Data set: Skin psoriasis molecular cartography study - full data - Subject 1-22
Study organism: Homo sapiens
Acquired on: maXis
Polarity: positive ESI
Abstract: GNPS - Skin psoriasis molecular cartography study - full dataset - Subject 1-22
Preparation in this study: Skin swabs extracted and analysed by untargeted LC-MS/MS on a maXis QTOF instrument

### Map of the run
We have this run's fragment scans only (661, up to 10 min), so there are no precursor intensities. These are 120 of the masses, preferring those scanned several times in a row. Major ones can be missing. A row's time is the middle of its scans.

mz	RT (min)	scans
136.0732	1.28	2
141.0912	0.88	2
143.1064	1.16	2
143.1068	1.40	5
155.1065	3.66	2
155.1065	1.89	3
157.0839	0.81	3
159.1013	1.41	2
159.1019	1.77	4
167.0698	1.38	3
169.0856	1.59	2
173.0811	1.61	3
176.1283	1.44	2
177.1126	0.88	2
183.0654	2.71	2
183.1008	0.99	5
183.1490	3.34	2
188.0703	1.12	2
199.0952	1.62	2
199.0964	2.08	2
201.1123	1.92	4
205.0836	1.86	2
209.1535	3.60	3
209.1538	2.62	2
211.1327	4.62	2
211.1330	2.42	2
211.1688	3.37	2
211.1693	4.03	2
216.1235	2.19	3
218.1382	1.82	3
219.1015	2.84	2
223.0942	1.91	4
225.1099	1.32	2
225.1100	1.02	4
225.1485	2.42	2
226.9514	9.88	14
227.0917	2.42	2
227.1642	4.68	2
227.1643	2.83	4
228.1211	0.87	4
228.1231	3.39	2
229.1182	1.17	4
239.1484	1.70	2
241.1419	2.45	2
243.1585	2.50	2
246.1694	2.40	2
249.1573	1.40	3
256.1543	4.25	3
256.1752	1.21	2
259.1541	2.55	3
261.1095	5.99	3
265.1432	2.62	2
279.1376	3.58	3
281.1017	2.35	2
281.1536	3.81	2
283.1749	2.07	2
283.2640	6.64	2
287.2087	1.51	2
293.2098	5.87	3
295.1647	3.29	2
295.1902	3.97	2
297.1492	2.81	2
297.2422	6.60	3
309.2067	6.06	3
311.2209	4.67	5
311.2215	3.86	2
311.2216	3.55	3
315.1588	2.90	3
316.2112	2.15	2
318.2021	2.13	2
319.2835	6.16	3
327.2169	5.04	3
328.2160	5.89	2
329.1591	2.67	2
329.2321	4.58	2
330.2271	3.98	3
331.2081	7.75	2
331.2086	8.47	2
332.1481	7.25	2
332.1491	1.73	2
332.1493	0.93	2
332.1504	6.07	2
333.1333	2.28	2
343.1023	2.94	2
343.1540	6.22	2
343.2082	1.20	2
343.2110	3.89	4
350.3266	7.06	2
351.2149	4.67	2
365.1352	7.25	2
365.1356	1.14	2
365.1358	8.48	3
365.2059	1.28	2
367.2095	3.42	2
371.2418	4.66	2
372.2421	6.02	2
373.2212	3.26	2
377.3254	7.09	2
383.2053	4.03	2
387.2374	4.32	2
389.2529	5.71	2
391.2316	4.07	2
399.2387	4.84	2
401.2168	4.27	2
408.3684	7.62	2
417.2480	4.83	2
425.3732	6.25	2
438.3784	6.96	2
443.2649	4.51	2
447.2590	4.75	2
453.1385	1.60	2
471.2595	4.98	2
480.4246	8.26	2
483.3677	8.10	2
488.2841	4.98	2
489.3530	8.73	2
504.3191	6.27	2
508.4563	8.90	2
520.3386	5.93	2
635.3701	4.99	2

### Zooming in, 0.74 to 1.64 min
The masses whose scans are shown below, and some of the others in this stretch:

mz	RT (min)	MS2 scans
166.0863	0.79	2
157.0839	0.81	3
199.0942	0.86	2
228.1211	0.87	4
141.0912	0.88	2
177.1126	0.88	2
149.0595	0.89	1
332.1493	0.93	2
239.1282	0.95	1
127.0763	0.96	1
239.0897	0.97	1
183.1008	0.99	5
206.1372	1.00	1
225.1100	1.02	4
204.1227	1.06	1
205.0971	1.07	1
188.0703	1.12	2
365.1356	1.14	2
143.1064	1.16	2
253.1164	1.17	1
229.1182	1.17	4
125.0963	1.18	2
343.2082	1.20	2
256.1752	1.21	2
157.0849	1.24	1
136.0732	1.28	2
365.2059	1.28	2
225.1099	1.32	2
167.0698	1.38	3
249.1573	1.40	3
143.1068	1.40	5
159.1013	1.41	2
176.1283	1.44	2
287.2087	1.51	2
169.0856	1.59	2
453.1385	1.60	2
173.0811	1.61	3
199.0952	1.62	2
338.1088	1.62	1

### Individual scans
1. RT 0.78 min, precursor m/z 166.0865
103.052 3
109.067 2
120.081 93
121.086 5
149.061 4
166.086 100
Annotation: The ion is C9H12NO2+. This scan alone may not settle the call.
Peaks:
  120.081 C8H10N+ (loss of CH2O2)
  166.086 C9H12NO2+ precursor

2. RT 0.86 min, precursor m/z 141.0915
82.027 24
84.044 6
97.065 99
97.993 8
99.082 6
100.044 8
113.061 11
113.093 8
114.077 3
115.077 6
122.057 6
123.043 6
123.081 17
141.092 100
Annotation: Ion C8H13O2+, likely [M+H]+ of C8H12O2; structure open. This scan alone may not settle the call.
Peaks:
  97.065 C6H9O+ (loss of C2H4O)
  113.061 C6H9O2+ (loss of C2H4)
  123.081 C8H11O+ (loss of H2O)
  141.092 C8H13O2+ precursor
Candidates for C8H12O2 [M+H]+, with the chance of each:
  3,3-bis(ethenyl)dioxane, C=CC1(C=C)CCCOO1: 0.09
  1,4-dioxaspiro[4.5]dec-6-ene, C1=CC2(CCC1)OCCO2: 0.03
  none of these: 0.88

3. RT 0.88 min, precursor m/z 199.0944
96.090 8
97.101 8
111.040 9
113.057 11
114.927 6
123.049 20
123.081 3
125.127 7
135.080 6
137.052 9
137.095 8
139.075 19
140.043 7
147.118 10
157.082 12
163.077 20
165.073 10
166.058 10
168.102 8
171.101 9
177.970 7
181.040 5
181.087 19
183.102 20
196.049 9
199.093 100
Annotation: The ion is C8H16NaO4+. This ion alone may not settle the call.

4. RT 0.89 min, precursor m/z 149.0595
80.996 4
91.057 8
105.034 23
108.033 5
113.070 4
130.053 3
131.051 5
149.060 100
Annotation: Ion C9H9O2+, likely [M+H]+ of C9H8O2; structure open.

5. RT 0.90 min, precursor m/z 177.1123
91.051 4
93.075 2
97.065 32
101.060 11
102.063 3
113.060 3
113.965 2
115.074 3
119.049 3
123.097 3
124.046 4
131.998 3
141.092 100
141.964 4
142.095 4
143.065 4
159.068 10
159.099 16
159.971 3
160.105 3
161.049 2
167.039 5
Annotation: Ion C8H17O4+, likely [M+H]+ of C8H16O4; structure open. This scan alone may not settle the call.
Peaks:
  97.065 C6H9O+
  101.060 C5H9O2+ (loss of C3H8O2)
  141.092 C8H13O2+ (loss of 2 H2O)

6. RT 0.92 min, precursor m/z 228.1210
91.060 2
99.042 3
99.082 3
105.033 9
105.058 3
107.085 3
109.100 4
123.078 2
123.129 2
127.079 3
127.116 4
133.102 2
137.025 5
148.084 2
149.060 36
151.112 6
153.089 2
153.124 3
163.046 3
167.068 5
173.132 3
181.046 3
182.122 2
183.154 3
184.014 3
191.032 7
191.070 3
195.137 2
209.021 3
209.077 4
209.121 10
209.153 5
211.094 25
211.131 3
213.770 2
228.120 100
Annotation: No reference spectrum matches. Formula: undetermined. Precursor loses NH3 to 211.094.

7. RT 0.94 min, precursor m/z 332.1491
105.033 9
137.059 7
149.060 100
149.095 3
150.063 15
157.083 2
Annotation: Likely Diethylene glycol dibenzoate, O=C(OCCOCCOC(=O)c1ccccc1)c1ccccc1 (C18H18O5, [M+NH4]+). Likely class: Benzene and substituted derivatives.
Peaks:
  105.033 C7H5O+ benzoyl
  137.059 C8H9O2+ (*COC(=O)c1ccccc1)
  149.060 C9H9O2+ (*CCOC(=O)c1ccccc1)
Candidates for C18H18O5 [M+NH4]+, with the chance of each:
  Diethylene glycol dibenzoate, O=C(OCCOCCOC(=O)c1ccccc1)c1ccccc1: 0.74
  none of these: 0.26

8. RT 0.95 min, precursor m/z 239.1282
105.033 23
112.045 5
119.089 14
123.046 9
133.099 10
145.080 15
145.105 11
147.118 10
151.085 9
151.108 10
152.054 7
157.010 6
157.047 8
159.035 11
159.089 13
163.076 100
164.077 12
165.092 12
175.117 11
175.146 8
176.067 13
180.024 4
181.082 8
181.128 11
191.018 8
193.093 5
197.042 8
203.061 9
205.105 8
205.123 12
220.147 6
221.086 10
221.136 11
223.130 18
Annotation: Tentative composition C13H19O4+.

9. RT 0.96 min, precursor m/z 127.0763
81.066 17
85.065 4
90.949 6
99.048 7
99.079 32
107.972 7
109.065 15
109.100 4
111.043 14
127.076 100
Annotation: Tentative composition C7H11O2+. This scan alone may not settle the call.
Peaks:
  85.065 C5H9O+ (loss of C2H2O)
  99.079 C6H11O+ (loss of CO)
  109.065 C7H9O+ (loss of H2O)
  111.043 C6H7O2+ (loss of CH4)
  127.076 C7H11O2+ precursor
Candidates for C7H10O2 [M+H]+, with the chance of each:
  2,2,4-trimethylfuran-3-one, CC1=COC(C)(C)C1=O: 0.06
  3,4-Dimethyl-1,2-cyclopentanedione, CC1CC(=O)C(=O)C1C: 0.03
  3-Methyl-1,2-cyclohexanedione, CC1CCCC(=O)C1=O: 0.03
  none of these: 0.88

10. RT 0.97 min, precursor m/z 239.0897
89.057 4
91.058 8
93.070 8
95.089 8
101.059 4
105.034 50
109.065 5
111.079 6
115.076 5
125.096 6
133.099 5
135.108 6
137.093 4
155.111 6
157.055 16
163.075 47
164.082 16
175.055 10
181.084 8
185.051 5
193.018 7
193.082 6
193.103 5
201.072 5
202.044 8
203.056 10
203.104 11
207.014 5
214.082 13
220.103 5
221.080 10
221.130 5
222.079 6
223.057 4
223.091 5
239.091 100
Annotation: Tentative composition C10H16NaO5+. This ion alone may not settle the call.
Peaks:
  93.070 C7H9+ (loss of C3H7NaO5)
  101.059 C5H9O2+ (loss of C5H7NaO3)
  105.034 C7H5O+
  109.065 C7H9O+ (loss of C3H7NaO4)
  111.079 C7H11O+ (loss of C3H5NaO4)
  115.076 C6H11O2+ (loss of C4H5NaO3)
  125.096 C8H13O+ (loss of C2H3NaO4)
  137.093 C7H14NaO+ (loss of C3H2O4)
  163.075 C10H11O2+
  181.084 C8H14NaO3+ (loss of C2H2O2)
  193.082 C9H14NaO3+ (loss of CH2O2)
  201.072 C7H14NaO5+ (loss of C3H2)
  221.080 C10H14NaO4+ (loss of H2O)
  223.057 C9H12NaO5+ (loss of CH4)
  239.091 C10H16NaO5+ precursor

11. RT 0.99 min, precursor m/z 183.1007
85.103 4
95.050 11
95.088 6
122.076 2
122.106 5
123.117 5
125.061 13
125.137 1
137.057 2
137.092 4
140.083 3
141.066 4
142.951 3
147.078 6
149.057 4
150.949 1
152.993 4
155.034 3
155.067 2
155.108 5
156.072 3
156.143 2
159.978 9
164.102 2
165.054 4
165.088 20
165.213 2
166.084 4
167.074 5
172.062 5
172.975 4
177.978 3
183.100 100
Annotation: Tentative composition C10H15O3+.

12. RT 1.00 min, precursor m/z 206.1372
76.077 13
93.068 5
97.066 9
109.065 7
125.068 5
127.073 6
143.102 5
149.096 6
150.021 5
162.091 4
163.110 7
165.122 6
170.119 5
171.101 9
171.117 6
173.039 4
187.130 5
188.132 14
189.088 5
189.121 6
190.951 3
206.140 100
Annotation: The ion is C9H20NO4+. This scan alone may not settle the call.

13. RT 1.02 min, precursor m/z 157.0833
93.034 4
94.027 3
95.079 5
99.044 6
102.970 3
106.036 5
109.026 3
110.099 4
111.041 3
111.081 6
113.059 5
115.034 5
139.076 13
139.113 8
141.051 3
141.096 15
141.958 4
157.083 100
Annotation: Tentative composition C6H14NaO3+. This scan alone may not settle the call.

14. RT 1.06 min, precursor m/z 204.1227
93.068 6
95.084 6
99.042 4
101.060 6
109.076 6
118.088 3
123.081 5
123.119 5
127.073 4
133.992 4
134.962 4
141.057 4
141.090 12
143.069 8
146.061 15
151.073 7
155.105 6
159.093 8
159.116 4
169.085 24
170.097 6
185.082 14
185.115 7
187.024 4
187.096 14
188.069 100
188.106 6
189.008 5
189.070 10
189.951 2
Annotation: Tentative composition C9H18NO4+. Much of the strong signal is not assigned to this ion.

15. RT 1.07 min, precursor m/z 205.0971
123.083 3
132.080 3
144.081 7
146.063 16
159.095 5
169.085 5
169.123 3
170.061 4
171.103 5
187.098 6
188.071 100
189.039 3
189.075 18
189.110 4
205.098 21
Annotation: Ion C11H13N2O2+, likely [M+H]+ of C11H12N2O2; structure open. This scan alone may not settle the call.
Peaks:
  144.081 C10H10N+ (loss of CH3NO2)
  188.071 C11H10NO2+ (loss of NH3)
  205.098 C11H13N2O2+ precursor
Candidates for C11H12N2O2 [M+H]+, with the chance of each:
  Tryptophan, NC(Cc1c[nH]c2ccccc12)C(=O)O: 0.21
  none of these: 0.79

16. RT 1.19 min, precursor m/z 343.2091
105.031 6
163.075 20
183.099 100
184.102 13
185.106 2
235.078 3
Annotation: The ion is C16H32NaO6+.
Peaks:
  163.075 C10H11O2+
  183.099 C8H16NaO3+ (loss of C8H16O3)

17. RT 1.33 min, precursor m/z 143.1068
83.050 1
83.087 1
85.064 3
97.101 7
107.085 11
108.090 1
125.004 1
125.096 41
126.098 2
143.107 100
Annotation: Ion C8H15O2+, likely [M+H]+ of C8H14O2; structure open.
Peaks:
  85.064 C5H9O+ (loss of C3H6O)
  97.101 C7H13+ (loss of CH2O2)
  107.085 C8H11+ (loss of 2 H2O)
  125.096 C8H13O+ (loss of H2O)
  143.107 C8H15O2+ precursor
Candidates for C8H14O2 [M+H]+, with the chance of each:
  gamma-Octanolactone, CCCCC1CCC(=O)O1: 0.10
  3,6-Octanedione, CCC(=O)CCC(=O)CC: 0.04
  6-methylheptane-2,5-dione, CC(=O)CCC(=O)C(C)C: 0.04
  3-methylheptane-2,6-dione, CC(=O)CCC(C)C(C)=O: 0.03
  2,5-Octanedione, CCCC(=O)CCC(C)=O: 0.03
  none of these: 0.76

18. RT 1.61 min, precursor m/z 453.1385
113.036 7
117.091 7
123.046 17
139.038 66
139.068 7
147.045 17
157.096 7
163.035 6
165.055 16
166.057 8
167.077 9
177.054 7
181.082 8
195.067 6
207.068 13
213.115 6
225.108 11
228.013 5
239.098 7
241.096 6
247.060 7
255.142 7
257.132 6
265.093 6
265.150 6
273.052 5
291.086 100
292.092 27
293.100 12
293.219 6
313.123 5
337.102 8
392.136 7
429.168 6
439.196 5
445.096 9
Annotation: Ion C21H25O11+, likely [M+H]+ of C21H24O11; structure open. Likely class: Flavonoids.
Peaks:
  117.091 C6H13O2+
  139.038 C7H7O3+
  147.045 C9H7O2+
  165.055 C9H9O3+
  177.054 C10H9O3+
  247.060 C13H11O5+
  265.093 C10H17O8+ (loss of C11H8O3)
  291.086 C15H15O6+ (loss of C6H10O5)
  293.100 C15H17O6+ (loss of C6H8O5)
Candidates for C21H24O11 [M+H]+, with the chance of each:
  Catechin 7-O-glucopyranoside, OCC1OC(Oc2cc(O)c3c(c2)OC(c2ccc(O)c(O)c2)C(O)C3)C(O)C(O)C1O: 0.29
  Catechin-5-O-glucoside, OCC1OC(Oc2cc(O)cc3c2CC(O)C(c2ccc(O)c(O)c2)O3)C(O)C(O)C1O: 0.16
  Catechin 3-O-glucose, OCC1OC(OC2Cc3c(O)cc(O)cc3OC2c2ccc(O)c(O)c2)C(O)C(O)C1O: 0.04
  OCC1OC(Oc2cc(O)c3c(c2)OC(c2cc(O)cc(O)c2)C(O)C3)C(O)C(O)C1O: 0.03
  Catechin 4'-O-glucopyranoside, OCC1OC(Oc2ccc(C3Oc4cc(O)cc(O)c4CC3O)cc2O)C(O)C(O)C1O: 0.03
  none of these: 0.45

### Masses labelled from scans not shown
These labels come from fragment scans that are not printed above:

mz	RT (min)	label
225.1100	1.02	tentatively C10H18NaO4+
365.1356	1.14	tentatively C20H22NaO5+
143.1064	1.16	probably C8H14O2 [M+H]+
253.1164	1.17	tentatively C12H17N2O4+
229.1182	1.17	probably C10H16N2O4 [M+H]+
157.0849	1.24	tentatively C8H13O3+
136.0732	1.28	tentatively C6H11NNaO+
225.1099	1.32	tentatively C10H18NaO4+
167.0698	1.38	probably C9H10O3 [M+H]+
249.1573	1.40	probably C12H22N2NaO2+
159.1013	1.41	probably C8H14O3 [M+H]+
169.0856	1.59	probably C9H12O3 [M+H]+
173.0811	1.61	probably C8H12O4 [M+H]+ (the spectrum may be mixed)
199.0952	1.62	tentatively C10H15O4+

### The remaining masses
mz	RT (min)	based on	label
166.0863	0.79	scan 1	probably C9H12NO2+
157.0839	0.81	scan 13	tentatively C6H14NaO3+
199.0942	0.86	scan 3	probably C8H16NaO4+
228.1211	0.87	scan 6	unassigned
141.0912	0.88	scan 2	probably C8H12O2 [M+H]+
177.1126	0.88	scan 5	probably C8H16O4 [M+H]+
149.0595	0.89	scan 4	probably C9H8O2 [M+H]+
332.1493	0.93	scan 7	likely Diethylene glycol dibenzoate, C18H18O5 [M+NH4]+, usually a lab contaminant
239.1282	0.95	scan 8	tentatively C13H19O4+
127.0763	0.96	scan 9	tentatively C7H11O2+
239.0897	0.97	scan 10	tentatively C10H16NaO5+
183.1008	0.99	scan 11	tentatively C10H15O3+
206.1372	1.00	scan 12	probably C9H20NO4+
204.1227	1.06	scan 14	tentatively C9H18NO4+ (the spectrum may be mixed)
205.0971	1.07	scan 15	probably C11H12N2O2 [M+H]+
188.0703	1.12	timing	probably [M+H-NH3]+ of the molecule that gives 205.0971 (C11H12N2O2)
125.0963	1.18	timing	probably [M+H-H2O]+ of the molecule that gives 143.1064 (C8H14O2)
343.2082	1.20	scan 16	C16H32NaO6+
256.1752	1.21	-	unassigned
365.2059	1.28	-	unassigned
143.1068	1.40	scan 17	probably C8H14O2 [M+H]+
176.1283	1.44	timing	probably [M+NH4]+ of the molecule that gives 159.1013 (C8H14O3)
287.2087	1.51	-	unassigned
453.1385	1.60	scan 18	probably C21H24O11 [M+H]+
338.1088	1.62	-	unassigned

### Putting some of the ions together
- At 1.07 min, 2 masses probably come from one molecule, C11H12N2O2: 205.0971 [M+H]+ and 188.0703 [M+H-NH3]+.
- At 1.16 min, 2 masses probably come from one molecule, C8H14O2: 143.1064 [M+H]+ and 125.0963 [M+H-H2O]+.
- At 1.41 min, 2 masses probably come from one molecule, C8H14O3: 159.1013 [M+H]+ and 176.1283 [M+NH4]+.